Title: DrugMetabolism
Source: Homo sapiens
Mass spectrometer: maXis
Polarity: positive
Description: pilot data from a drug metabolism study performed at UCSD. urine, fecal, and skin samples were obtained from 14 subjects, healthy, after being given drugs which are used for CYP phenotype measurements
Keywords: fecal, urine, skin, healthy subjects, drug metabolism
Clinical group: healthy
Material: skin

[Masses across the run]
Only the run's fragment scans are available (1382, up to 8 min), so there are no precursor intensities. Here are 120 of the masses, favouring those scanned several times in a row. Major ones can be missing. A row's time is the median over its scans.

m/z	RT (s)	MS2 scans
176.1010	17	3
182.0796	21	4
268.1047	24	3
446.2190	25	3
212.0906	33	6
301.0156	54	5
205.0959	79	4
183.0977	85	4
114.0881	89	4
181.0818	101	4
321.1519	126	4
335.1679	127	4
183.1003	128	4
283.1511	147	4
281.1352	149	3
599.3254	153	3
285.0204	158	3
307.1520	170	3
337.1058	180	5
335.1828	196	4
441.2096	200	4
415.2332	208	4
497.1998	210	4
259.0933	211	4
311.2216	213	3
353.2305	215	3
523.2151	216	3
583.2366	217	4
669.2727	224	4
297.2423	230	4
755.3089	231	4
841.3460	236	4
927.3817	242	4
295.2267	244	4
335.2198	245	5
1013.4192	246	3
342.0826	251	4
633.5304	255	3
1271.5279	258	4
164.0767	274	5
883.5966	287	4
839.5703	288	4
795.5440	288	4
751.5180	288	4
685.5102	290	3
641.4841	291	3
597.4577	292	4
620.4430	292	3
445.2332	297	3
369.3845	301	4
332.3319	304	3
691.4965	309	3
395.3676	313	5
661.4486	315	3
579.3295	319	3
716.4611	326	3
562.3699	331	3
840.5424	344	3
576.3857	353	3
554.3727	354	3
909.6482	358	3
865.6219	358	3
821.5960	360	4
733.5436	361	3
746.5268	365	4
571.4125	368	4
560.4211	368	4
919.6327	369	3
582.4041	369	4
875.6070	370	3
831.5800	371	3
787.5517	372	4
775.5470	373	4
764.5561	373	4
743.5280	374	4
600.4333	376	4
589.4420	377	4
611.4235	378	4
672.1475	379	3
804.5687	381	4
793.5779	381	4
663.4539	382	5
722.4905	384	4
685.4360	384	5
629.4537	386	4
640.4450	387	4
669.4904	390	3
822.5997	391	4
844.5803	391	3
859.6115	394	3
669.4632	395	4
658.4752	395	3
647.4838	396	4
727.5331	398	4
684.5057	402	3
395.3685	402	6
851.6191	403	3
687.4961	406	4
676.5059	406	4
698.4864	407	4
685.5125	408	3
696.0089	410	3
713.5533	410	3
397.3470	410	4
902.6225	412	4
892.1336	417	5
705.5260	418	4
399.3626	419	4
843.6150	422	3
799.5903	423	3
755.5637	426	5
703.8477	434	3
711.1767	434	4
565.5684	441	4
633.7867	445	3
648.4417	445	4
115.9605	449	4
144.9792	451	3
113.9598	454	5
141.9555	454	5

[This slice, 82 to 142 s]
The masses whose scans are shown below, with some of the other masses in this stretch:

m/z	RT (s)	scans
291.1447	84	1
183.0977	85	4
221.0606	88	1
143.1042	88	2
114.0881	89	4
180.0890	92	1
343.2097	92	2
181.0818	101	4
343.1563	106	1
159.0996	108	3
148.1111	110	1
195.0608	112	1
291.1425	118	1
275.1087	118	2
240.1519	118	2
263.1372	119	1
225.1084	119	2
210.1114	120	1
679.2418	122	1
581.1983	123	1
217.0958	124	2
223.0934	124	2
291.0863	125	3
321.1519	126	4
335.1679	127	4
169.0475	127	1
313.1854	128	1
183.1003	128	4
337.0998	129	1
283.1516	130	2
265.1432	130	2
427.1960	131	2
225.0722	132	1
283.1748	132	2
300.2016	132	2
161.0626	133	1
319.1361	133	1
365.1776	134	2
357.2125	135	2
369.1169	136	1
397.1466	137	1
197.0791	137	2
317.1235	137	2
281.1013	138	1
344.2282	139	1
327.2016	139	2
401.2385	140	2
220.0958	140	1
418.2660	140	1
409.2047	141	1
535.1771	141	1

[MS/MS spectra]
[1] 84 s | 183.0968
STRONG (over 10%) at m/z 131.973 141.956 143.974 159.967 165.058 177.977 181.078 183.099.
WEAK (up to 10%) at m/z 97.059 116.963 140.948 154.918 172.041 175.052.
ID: Reads as inorganic or metal-containing ion. A better scan would help confirm this.

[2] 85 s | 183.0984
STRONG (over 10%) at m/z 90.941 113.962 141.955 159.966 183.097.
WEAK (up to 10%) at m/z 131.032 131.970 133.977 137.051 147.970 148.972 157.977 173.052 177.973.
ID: Reads as inorganic or metal-containing ion.

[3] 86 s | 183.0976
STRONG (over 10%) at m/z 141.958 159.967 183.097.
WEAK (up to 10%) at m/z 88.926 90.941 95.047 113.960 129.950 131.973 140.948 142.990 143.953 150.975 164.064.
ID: Reads as inorganic or metal-containing ion.

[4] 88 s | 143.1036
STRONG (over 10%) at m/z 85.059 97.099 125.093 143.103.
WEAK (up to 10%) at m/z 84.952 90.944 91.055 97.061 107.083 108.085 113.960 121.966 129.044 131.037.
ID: Best ion formula, uncertain: C6H16NaO2+. This ion alone may not settle the call.
Peak formulas, by exact mass: 97.061 C4H10NaO+ (loss of C2H6O); 125.093 C6H14NaO+ (loss of H2O); 143.103 C6H16NaO2+ (precursor)

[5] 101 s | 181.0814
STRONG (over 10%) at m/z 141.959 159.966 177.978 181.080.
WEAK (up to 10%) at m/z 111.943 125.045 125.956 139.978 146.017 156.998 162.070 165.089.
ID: Reads as inorganic or metal-containing ion. A better scan would help confirm this.

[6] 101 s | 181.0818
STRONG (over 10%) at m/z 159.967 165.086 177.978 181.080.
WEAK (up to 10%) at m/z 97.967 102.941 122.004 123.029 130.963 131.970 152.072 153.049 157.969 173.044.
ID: Reads as inorganic or metal-containing ion. A better scan would help confirm this.

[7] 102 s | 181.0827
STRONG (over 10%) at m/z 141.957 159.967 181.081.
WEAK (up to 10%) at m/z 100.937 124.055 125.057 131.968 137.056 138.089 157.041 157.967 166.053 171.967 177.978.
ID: Reads as inorganic or metal-containing ion. A better scan would help confirm this.

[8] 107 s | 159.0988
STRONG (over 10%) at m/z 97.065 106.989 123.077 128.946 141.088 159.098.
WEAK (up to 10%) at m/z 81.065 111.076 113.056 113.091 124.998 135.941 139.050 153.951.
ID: Best ion formula, uncertain: C6H16NaO3+. This ion alone may not settle the call.
Peak formulas, by exact mass: 111.076 C5H12NaO+ (loss of CH4O2); 113.056 C4H10NaO2+ (loss of C2H6O); 141.088 C6H14NaO2+ (loss of H2O); 159.098 C6H16NaO3+ (precursor)

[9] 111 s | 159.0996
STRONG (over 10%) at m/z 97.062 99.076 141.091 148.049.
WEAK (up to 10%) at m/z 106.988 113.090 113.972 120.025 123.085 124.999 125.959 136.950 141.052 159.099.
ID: Best ion formula, uncertain: C8H15O3+. A better scan would help confirm this.
Peak formulas, by exact mass: 141.091 C8H13O2+ (loss of H2O); 159.099 C8H15O3+ (precursor)

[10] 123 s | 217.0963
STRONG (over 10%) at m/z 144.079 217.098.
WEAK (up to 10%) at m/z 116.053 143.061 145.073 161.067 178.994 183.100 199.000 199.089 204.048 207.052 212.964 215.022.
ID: C12H13N2O2+; most likely C12H12N2O2 as [M+H]+. No structure assigned.
Peak formulas, by exact mass: 143.061 C9H7N2+ (loss of C3H6O2); 144.079 C10H10N+ (loss of C2H3NO2); 217.098 C12H13N2O2+ (precursor)

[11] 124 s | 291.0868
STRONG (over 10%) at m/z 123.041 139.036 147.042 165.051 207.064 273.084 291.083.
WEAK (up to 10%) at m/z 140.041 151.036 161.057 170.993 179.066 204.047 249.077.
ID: Composition C15H15O6+; not identified further. A better scan would help confirm this. Some main peaks are unassigned, so the spectrum may be mixed.

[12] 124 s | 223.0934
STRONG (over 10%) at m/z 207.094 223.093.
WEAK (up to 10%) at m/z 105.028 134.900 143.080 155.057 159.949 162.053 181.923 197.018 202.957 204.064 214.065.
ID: Best ion formula, uncertain: C10H16NaO4+. A better scan would help confirm this.

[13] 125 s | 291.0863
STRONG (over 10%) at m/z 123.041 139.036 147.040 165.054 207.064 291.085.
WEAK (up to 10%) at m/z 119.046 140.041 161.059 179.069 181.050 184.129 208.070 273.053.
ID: Composition C15H15O6+; not identified further. A better scan would help confirm this. Some main peaks are unassigned, so the spectrum may be mixed.

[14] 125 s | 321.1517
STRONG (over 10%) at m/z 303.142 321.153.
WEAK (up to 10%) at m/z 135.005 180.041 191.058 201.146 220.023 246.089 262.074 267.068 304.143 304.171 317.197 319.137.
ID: Losses from the precursor: H2O to 303.142.

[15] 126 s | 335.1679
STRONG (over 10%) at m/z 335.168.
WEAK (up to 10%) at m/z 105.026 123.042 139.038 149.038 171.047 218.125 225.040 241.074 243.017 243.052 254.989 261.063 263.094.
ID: Composition C13H28NaO8+; not identified further. This ion alone may not settle the call.

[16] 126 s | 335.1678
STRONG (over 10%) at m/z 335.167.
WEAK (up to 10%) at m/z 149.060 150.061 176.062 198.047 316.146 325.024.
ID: C13H28NaO8+; most likely C13H28O8 as [M+Na]+. No structure assigned. This ion alone may not settle the call.
Peak formulas, by exact mass: 149.060 C9H9O2+; 335.167 C13H28NaO8+ (precursor)

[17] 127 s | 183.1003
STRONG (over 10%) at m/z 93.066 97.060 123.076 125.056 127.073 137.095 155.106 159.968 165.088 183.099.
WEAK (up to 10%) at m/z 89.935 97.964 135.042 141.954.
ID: Best ion formula, uncertain: C10H15O3+.

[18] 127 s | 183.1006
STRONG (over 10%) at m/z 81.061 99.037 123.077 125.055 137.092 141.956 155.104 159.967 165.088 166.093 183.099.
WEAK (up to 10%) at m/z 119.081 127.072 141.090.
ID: Best ion formula, uncertain: C10H15O3+.

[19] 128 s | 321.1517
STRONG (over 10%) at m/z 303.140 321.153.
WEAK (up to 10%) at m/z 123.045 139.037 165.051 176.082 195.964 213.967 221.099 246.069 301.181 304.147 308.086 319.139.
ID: Losses from the precursor: H2O to 303.140. Tentative formulas, best first: C13H22N4NaO4+, score 0.09.

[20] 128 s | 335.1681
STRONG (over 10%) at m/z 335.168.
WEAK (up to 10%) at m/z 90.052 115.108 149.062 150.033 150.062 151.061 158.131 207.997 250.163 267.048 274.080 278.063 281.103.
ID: Composition C13H28NaO8+; not identified further. This ion alone may not settle the call.

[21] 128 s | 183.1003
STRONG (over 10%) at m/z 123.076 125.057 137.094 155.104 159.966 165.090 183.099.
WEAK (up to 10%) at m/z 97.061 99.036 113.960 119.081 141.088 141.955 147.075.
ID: Best ion formula, uncertain: C10H15O3+.

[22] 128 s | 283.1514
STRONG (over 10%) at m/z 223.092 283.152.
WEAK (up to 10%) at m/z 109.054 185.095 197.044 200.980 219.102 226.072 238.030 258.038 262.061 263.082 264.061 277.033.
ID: Best ion formula, uncertain: C15H23O5+. A better scan would help confirm this.

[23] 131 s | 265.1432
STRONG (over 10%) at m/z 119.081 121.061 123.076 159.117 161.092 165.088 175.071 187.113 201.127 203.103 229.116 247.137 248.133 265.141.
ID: Composition C15H21O4+; not identified further. Some main peaks are unassigned, so the spectrum may be mixed.

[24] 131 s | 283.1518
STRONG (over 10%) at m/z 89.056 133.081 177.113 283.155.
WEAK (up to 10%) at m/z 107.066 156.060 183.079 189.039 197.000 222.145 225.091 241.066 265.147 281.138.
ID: Best ion formula, uncertain: C15H23O5+. A better scan would help confirm this. Some main peaks are unassigned, so the spectrum may be mixed.

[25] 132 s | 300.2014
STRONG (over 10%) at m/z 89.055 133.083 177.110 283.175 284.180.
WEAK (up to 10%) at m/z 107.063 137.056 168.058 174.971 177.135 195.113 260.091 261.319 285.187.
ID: Best ion formula, uncertain: C12H30NO7+. This ion alone may not settle the call.

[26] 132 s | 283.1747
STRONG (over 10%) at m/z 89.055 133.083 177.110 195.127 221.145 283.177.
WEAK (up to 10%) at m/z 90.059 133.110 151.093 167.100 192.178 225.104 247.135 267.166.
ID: Composition C12H27O7+; not identified further. A better scan would help confirm this. Some main peaks are unassigned, so the spectrum may be mixed.

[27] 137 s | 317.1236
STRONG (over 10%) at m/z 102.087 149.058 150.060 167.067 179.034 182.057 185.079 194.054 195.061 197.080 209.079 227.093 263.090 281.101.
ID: C14H21O8+; most likely C14H20O8 as [M+H]+. No structure assigned.
Peak formulas, by exact mass: 149.058 C9H9O2+ (loss of C5H12O6); 185.079 C9H13O4+ (loss of C5H8O4); 197.080 C10H13O4+ (loss of C4H8O4); 209.079 C11H13O4+ (loss of C3H8O4); 227.093 C11H15O5+ (loss of C3H6O3); 263.090 C14H15O5+ (loss of 3 H2O); 281.101 C14H17O6+ (loss of 2 H2O)

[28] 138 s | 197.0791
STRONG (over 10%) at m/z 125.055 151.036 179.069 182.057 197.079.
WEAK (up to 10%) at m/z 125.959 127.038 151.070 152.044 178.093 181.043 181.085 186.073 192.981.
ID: Composition C10H13O4+; not identified further. A better scan would help confirm this.

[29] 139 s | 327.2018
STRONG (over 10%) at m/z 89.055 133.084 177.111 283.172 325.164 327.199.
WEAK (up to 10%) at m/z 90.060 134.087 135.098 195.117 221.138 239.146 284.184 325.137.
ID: [M+H]+ of C14H30O8; best candidate, uncertain: heptaethylene glycol, OCCOCCOCCOCCOCCOCCOCCO. Likely class: Organooxygen compounds. A better scan would help confirm this.
Peak formulas, by exact mass: 133.084 C6H13O3+ (loss of C8H18O5); 177.111 C8H17O4+ (loss of C6H14O4); 221.138 C10H21O5+ (loss of C4H10O3); 239.146 C10H23O6+ (loss of C4H8O2); 283.172 C12H27O7+ (loss of C2H4O); 327.199 C14H31O8+ (precursor)
Chance of each structure for C14H30O8 [M+H]+: 54% heptaethylene glycol, OCCOCCOCCOCCOCCOCCOCCO; 46% other

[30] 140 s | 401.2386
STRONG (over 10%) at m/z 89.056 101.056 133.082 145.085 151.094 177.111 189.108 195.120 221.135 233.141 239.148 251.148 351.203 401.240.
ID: Best ion formula, uncertain: C17H37O10+. A better scan would help confirm this. Some main peaks are unassigned, so the spectrum may be mixed.

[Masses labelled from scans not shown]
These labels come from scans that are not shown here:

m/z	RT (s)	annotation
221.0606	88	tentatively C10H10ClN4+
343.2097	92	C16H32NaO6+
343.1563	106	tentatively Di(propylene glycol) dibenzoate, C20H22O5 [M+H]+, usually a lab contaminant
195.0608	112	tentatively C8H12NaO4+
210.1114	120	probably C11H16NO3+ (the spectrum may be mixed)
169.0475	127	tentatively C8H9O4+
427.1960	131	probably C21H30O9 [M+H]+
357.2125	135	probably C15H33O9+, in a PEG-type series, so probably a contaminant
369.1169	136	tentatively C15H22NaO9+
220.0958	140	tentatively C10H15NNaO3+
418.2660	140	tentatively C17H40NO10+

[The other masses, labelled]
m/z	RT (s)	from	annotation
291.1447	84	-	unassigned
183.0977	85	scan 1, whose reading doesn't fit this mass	unassigned
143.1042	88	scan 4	tentatively C6H16NaO2+
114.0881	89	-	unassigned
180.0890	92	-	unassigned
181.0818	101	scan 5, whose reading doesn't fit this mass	unassigned
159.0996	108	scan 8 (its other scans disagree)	tentatively C6H16NaO3+
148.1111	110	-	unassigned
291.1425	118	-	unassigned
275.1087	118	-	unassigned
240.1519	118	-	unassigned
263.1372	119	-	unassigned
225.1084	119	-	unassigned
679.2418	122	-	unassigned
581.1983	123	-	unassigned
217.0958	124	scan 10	probably C12H12N2O2 [M+H]+
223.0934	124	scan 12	tentatively C10H16NaO4+
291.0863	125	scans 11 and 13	probably C15H15O6+ (the spectrum may be mixed)
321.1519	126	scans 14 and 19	unassigned
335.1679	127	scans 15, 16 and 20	probably C13H28O8 [M+Na]+
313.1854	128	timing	probably [M+H]+ of the molecule that gives 335.1679 (C13H28O8)
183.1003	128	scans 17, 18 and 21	tentatively C10H15O3+
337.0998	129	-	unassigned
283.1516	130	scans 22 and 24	tentatively C15H23O5+
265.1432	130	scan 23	probably C15H21O4+ (the spectrum may be mixed)
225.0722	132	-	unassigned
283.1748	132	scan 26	probably C12H27O7+ (the spectrum may be mixed), in a PEG-type series, so probably a contaminant
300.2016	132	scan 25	tentatively C12H30NO7+
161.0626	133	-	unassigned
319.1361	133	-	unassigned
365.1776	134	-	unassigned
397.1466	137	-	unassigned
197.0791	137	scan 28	probably C10H13O4+
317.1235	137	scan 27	probably C14H20O8 [M+H]+
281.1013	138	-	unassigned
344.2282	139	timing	probably [M+NH4]+ of the molecule that gives 327.2016 (tentatively heptaethylene glycol), usually a lab contaminant
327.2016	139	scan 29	tentatively heptaethylene glycol, C14H30O8 [M+H]+, usually a lab contaminant
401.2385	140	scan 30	tentatively C17H37O10+ (the spectrum may be mixed), in a PEG-type series, so probably a contaminant
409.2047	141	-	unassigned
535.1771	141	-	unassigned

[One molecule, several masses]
- At 127 s, 2 masses probably come from one molecule, C13H28O8: 335.1679 [M+Na]+ and 313.1854 [M+H]+.
- At 139 s, 2 masses probably come from one molecule, tentatively heptaethylene glycol (C14H30O8), usually a lab contaminant: 327.2016 [M+H]+ and 344.2282 [M+NH4]+.